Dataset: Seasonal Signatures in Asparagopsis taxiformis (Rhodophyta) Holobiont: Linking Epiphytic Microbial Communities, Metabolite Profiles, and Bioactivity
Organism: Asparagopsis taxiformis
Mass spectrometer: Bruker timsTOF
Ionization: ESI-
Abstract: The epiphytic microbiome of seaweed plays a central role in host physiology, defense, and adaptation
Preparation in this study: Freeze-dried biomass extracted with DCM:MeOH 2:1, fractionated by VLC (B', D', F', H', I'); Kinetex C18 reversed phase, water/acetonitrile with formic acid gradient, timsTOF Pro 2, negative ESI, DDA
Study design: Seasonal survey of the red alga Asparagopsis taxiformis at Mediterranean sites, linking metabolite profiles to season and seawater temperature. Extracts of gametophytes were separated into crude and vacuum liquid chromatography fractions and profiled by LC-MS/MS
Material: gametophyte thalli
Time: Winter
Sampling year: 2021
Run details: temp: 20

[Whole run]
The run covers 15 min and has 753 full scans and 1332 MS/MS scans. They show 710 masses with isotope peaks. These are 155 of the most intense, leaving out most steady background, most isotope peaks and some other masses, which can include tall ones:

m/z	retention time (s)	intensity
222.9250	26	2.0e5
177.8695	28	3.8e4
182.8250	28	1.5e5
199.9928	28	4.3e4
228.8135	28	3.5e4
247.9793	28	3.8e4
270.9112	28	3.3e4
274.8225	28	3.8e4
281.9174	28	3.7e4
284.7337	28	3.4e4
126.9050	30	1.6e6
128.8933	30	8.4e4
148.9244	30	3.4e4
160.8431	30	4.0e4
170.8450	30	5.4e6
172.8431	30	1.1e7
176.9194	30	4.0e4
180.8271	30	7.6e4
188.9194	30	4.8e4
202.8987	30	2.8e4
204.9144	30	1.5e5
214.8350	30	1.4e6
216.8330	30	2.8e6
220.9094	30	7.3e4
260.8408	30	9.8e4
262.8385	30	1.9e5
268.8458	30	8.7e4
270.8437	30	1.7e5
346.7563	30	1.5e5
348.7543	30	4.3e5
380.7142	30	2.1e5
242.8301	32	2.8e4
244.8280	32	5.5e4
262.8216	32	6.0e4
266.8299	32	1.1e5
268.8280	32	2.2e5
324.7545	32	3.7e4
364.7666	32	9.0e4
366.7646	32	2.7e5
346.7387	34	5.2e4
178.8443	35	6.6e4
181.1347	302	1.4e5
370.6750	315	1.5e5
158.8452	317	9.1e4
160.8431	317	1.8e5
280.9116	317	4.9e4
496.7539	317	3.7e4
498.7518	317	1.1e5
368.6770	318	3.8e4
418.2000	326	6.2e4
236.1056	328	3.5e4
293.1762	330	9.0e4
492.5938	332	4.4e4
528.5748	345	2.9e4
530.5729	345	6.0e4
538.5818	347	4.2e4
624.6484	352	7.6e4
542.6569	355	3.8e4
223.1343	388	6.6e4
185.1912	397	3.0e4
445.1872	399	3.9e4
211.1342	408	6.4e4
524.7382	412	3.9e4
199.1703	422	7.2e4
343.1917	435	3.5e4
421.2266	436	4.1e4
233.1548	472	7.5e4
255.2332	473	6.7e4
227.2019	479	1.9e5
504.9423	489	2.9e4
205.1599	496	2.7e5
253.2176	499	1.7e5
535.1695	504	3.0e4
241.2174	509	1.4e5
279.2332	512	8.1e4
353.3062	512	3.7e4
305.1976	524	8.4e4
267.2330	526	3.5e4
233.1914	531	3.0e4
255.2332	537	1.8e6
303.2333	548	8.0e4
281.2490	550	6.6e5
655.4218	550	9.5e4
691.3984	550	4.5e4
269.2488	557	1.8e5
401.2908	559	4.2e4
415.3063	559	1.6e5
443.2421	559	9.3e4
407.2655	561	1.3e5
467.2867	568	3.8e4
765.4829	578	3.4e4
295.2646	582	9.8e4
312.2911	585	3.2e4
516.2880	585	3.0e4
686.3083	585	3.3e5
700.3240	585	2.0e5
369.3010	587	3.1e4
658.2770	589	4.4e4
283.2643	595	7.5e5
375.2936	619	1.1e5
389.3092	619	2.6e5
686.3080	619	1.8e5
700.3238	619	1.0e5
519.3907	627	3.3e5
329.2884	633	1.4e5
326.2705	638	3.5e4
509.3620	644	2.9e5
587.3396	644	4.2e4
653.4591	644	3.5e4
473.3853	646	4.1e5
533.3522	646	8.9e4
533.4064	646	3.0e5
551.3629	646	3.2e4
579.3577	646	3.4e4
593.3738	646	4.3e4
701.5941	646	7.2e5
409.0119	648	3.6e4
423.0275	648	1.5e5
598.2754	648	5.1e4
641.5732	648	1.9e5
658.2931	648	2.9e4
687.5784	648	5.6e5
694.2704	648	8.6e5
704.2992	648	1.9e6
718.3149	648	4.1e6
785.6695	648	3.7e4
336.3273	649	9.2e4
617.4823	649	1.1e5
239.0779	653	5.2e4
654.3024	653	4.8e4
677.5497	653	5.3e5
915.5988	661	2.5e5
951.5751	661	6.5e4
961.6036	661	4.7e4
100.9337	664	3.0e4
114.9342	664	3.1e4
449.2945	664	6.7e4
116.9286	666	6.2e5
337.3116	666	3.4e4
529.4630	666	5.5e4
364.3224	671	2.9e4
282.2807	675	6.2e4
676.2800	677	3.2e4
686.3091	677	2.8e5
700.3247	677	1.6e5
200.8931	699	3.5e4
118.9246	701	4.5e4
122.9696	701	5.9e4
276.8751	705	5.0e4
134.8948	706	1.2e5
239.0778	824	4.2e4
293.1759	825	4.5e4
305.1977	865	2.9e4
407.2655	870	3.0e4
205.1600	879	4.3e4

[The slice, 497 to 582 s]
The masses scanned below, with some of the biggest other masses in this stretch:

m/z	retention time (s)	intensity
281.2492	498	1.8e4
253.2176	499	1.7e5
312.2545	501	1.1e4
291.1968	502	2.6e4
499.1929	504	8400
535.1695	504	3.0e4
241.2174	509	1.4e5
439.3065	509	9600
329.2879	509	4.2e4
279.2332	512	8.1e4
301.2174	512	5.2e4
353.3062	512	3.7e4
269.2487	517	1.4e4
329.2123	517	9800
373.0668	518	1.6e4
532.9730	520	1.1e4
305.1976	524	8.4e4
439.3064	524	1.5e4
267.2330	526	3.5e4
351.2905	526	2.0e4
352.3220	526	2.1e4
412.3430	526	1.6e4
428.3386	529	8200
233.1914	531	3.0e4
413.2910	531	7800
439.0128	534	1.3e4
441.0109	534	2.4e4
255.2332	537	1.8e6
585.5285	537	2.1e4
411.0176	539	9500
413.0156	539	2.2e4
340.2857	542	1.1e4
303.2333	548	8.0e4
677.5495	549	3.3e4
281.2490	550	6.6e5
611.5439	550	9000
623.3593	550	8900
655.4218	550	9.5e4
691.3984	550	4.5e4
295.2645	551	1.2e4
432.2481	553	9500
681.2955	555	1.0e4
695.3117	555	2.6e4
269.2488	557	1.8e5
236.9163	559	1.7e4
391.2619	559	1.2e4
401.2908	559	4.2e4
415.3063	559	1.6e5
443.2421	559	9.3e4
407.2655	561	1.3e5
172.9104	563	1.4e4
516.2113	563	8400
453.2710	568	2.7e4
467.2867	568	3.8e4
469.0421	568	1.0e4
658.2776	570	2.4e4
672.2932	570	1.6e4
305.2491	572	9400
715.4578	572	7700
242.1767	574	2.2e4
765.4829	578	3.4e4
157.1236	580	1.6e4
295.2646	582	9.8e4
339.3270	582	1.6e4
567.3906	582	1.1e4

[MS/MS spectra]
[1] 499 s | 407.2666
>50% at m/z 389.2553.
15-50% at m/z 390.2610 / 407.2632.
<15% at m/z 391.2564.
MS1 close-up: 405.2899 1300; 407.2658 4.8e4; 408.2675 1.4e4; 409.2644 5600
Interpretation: Ion formula probably C20H39O8-. A better scan would help confirm this. Confidence 0.80.

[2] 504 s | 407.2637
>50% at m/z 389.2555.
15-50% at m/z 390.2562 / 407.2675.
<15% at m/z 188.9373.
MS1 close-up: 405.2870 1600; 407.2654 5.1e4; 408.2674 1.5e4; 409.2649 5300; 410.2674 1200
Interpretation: Ion formula probably C20H39O8-. A better scan would help confirm this. Confidence 0.80.

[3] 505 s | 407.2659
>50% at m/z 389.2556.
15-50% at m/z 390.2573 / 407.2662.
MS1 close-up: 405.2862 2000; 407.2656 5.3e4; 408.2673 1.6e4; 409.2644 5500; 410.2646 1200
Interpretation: Ion formula probably C20H39O8-. A better scan would help confirm this. Confidence 0.80.

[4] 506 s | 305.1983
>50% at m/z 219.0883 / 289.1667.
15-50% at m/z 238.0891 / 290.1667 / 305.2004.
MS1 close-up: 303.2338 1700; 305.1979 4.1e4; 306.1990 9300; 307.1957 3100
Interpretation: Ion formula probably C15H29O6-. A better scan would help confirm this. Confidence 0.79.

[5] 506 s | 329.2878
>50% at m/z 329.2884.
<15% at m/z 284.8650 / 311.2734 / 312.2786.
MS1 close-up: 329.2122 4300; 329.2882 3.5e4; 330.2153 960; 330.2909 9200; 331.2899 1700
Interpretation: Ion formula probably C20H41OS-. A better scan would help confirm this.

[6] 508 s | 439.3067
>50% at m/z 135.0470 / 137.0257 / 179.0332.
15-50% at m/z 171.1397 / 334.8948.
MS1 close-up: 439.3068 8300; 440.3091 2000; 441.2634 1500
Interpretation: Ion formula C25H43O6-; adduct and structure open. A better scan would help confirm this.

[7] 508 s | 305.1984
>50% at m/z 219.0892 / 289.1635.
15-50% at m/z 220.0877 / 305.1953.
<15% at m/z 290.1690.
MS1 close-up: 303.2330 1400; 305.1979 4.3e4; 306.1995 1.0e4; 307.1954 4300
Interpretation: Ion formula probably C15H29O6-. A better scan would help confirm this.

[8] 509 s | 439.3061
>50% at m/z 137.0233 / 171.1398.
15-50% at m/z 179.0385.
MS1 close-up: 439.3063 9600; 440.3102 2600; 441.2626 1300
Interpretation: Ion formula C25H43O6-; adduct and structure open. A better scan would help confirm this.

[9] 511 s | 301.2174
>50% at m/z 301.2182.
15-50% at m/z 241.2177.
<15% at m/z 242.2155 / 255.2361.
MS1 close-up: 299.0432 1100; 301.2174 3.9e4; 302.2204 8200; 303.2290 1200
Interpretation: Ion C20H29O2-, likely [M-H]- of C20H30O2; structure open.

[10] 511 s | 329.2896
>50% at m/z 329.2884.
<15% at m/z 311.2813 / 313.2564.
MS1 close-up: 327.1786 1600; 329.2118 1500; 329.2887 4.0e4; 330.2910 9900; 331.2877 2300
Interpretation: Ion formula probably C20H41OS-. A better scan would help confirm this. Confidence 0.78.

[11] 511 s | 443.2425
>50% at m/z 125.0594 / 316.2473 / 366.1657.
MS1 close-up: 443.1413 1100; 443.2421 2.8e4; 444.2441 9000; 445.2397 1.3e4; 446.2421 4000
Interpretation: Ion formula probably C20H40ClO8-. This ion alone may not settle the call.

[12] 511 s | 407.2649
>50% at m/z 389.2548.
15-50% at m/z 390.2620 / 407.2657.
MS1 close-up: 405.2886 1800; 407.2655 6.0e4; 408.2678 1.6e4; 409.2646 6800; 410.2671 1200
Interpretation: Ion formula probably C24H39O3S-. A better scan would help confirm this.

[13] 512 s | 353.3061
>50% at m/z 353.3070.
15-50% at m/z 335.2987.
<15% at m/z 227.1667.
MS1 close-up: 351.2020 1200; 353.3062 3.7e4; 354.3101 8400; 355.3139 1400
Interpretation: Ion formula C22H41O3-; adduct and structure open. A better scan would help confirm this.

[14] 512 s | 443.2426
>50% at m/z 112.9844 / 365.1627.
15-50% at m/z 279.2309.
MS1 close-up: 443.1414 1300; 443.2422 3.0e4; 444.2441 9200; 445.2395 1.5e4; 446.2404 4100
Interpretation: Ion formula C26H35O6-; adduct and structure open. A better scan would help confirm this. Some main peaks are unassigned, so the spectrum may be mixed.

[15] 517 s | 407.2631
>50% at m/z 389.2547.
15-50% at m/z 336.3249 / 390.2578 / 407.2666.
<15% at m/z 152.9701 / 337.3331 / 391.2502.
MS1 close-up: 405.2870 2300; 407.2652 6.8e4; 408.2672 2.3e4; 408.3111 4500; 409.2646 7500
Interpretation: Ion formula probably C24H39O3S-. A better scan would help confirm this.

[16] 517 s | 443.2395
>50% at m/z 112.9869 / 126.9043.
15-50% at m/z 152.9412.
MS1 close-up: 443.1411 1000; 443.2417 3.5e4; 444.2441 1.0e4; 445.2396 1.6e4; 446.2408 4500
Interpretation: Ion formula probably C24H40ClO3S-. This ion alone may not settle the call. Some main peaks are unassigned, so the spectrum may be mixed.

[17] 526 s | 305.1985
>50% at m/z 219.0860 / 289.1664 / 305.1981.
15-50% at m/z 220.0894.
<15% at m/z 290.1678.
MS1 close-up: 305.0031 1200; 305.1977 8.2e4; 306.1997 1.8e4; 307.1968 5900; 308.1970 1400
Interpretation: Ion formula probably C15H29O6-. A better scan would help confirm this.

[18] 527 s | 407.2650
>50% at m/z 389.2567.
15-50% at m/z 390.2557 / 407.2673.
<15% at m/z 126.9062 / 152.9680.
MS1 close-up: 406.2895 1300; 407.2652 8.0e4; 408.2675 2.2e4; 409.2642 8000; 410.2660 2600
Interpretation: Ion formula probably C20H39O8-. A better scan would help confirm this.

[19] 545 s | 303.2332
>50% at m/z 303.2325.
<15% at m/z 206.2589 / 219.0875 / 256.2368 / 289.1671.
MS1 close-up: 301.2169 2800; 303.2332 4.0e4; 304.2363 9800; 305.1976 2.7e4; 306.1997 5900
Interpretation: Ion formula probably C20H31O2-. A better scan would help confirm this.

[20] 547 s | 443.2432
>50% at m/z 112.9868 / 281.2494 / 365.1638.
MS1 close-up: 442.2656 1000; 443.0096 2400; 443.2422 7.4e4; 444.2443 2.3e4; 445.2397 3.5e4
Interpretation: Ion formula C26H35O6-; adduct and structure open. A better scan would help confirm this.

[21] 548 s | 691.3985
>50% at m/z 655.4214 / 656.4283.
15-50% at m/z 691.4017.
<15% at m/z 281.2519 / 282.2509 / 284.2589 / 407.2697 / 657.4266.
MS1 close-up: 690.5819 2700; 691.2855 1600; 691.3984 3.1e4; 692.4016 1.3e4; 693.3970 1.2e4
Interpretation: Ion C39H60ClO8-, likely [M+Cl]- of C39H60O8; structure open. Confidence 0.87. Class: Benzene and substituted derivatives. This ion alone may not settle the call.

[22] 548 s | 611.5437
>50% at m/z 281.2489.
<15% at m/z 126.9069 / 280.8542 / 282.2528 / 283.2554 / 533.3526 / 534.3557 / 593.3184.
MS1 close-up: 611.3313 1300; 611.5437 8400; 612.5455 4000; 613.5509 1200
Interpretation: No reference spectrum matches. Candidate ion formulas, none certain: C41H71O3- 0.16.

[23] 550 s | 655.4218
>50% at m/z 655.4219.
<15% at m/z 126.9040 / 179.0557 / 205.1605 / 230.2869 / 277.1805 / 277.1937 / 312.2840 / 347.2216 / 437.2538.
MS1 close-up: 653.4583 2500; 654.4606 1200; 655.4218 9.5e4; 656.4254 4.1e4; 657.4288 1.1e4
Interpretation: Appears at about the same time as scan 21, and together they fit one molecule, C39H60O8, as [M+Cl]- there and [M-H]- here. So this ion is probably C39H59O8-.
Structure candidates for C39H60O8 [M-H]-, most likely first: CC(C)(C)c1cc(CCC(=O)OCC(CO)(CO)COC(=O)CCc2cc(C(C)(C)C)c(O)c(C(C)(C)C)c2)cc(C(C)(C)C)c1O: 0.58 | none of these: 0.42

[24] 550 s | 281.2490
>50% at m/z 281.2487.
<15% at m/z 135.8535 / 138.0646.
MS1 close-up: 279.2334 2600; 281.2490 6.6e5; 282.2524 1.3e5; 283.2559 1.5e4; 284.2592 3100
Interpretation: Ion formula probably C18H33O2-. A better scan would help confirm this.

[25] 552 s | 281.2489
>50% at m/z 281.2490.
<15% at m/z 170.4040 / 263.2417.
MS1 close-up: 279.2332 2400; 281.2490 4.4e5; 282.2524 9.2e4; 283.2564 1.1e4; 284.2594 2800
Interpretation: Ion formula C18H33O2-; adduct and structure open. A better scan would help confirm this.

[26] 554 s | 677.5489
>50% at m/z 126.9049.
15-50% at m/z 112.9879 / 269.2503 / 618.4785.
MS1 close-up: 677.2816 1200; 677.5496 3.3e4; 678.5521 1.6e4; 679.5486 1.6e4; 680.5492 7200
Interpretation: Reads as inorganic or metal-containing ion. A better scan would help confirm this. Confidence 0.78.

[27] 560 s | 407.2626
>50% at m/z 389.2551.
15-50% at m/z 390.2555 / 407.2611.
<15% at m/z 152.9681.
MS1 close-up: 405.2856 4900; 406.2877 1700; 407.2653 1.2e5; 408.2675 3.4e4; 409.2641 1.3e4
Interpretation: Ion formula probably C24H39O3S-. A better scan would help confirm this.

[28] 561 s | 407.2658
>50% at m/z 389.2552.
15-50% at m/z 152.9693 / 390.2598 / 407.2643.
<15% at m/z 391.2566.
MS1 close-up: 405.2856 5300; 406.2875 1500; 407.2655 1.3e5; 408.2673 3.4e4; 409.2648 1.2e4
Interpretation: Ion formula probably C20H39O8-. A better scan would help confirm this. Confidence 0.79.

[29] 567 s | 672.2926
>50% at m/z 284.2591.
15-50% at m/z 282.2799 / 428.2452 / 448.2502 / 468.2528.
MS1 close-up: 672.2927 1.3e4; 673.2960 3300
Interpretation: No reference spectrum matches. Candidate ion formulas, none certain: C37H42N3O9- 0.21.

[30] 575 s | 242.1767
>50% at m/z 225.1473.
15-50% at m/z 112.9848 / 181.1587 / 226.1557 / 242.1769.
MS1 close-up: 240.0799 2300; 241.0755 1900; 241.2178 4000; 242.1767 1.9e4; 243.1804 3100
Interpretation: Ion formula C13H24NO3-; adduct and structure open. A better scan would help confirm this.

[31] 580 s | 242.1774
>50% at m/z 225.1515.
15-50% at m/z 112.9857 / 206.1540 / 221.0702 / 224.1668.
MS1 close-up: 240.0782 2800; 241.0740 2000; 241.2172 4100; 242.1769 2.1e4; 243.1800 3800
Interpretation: Ion formula C13H24NO3-; adduct and structure open. A better scan would help confirm this.

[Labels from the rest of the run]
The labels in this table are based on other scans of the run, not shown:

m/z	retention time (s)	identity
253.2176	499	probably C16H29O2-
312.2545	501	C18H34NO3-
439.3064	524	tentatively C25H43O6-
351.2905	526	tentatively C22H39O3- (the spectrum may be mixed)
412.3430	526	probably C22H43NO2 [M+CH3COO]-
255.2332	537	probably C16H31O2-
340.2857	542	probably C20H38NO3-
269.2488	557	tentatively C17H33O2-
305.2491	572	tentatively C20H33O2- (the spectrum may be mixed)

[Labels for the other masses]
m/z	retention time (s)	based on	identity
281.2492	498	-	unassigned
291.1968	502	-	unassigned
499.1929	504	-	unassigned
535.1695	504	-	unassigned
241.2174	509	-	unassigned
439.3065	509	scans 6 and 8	probably C25H43O6-
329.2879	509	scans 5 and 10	tentatively C20H41OS-
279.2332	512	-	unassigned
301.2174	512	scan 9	probably C20H30O2 [M-H]-
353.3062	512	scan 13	probably C22H41O3-
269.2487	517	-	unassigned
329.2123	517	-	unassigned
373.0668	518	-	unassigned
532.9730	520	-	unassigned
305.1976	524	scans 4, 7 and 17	tentatively C15H29O6-
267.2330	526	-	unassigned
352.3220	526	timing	probably [M-H]- of the molecule that gives 412.3430 (C22H43NO2)
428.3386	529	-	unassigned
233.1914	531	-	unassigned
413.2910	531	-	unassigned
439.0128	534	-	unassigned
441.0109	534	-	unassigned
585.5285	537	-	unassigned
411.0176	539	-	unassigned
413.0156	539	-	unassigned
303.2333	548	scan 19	tentatively C20H31O2-
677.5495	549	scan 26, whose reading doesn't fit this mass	unassigned
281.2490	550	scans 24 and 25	tentatively C18H33O2-
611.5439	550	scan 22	unassigned
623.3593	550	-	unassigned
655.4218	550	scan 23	probably C39H60O8 [M-H]-
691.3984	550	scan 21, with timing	probably [M+Cl]- of the molecule that gives 655.4218 (C39H60O8)
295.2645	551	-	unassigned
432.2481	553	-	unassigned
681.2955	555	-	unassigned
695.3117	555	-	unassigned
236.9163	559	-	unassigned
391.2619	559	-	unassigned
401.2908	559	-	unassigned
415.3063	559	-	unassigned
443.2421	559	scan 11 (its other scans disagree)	tentatively C20H40ClO8-
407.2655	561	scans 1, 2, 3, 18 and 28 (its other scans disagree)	tentatively C20H39O8-
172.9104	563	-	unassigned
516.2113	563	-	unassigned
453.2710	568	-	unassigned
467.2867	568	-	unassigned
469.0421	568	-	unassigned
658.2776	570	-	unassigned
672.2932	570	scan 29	unassigned
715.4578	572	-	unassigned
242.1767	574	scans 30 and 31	probably C13H24NO3-
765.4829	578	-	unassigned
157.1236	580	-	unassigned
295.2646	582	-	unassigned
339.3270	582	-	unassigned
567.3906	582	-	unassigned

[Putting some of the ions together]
- At 526 s, 2 masses probably come from one molecule, C22H43NO2: 412.3430 [M+CH3COO]- and 352.3220 [M-H]-.
- At 550 s, 2 masses probably come from one molecule, C39H60O8: 655.4218 [M-H]- and 691.3984 [M+Cl]-.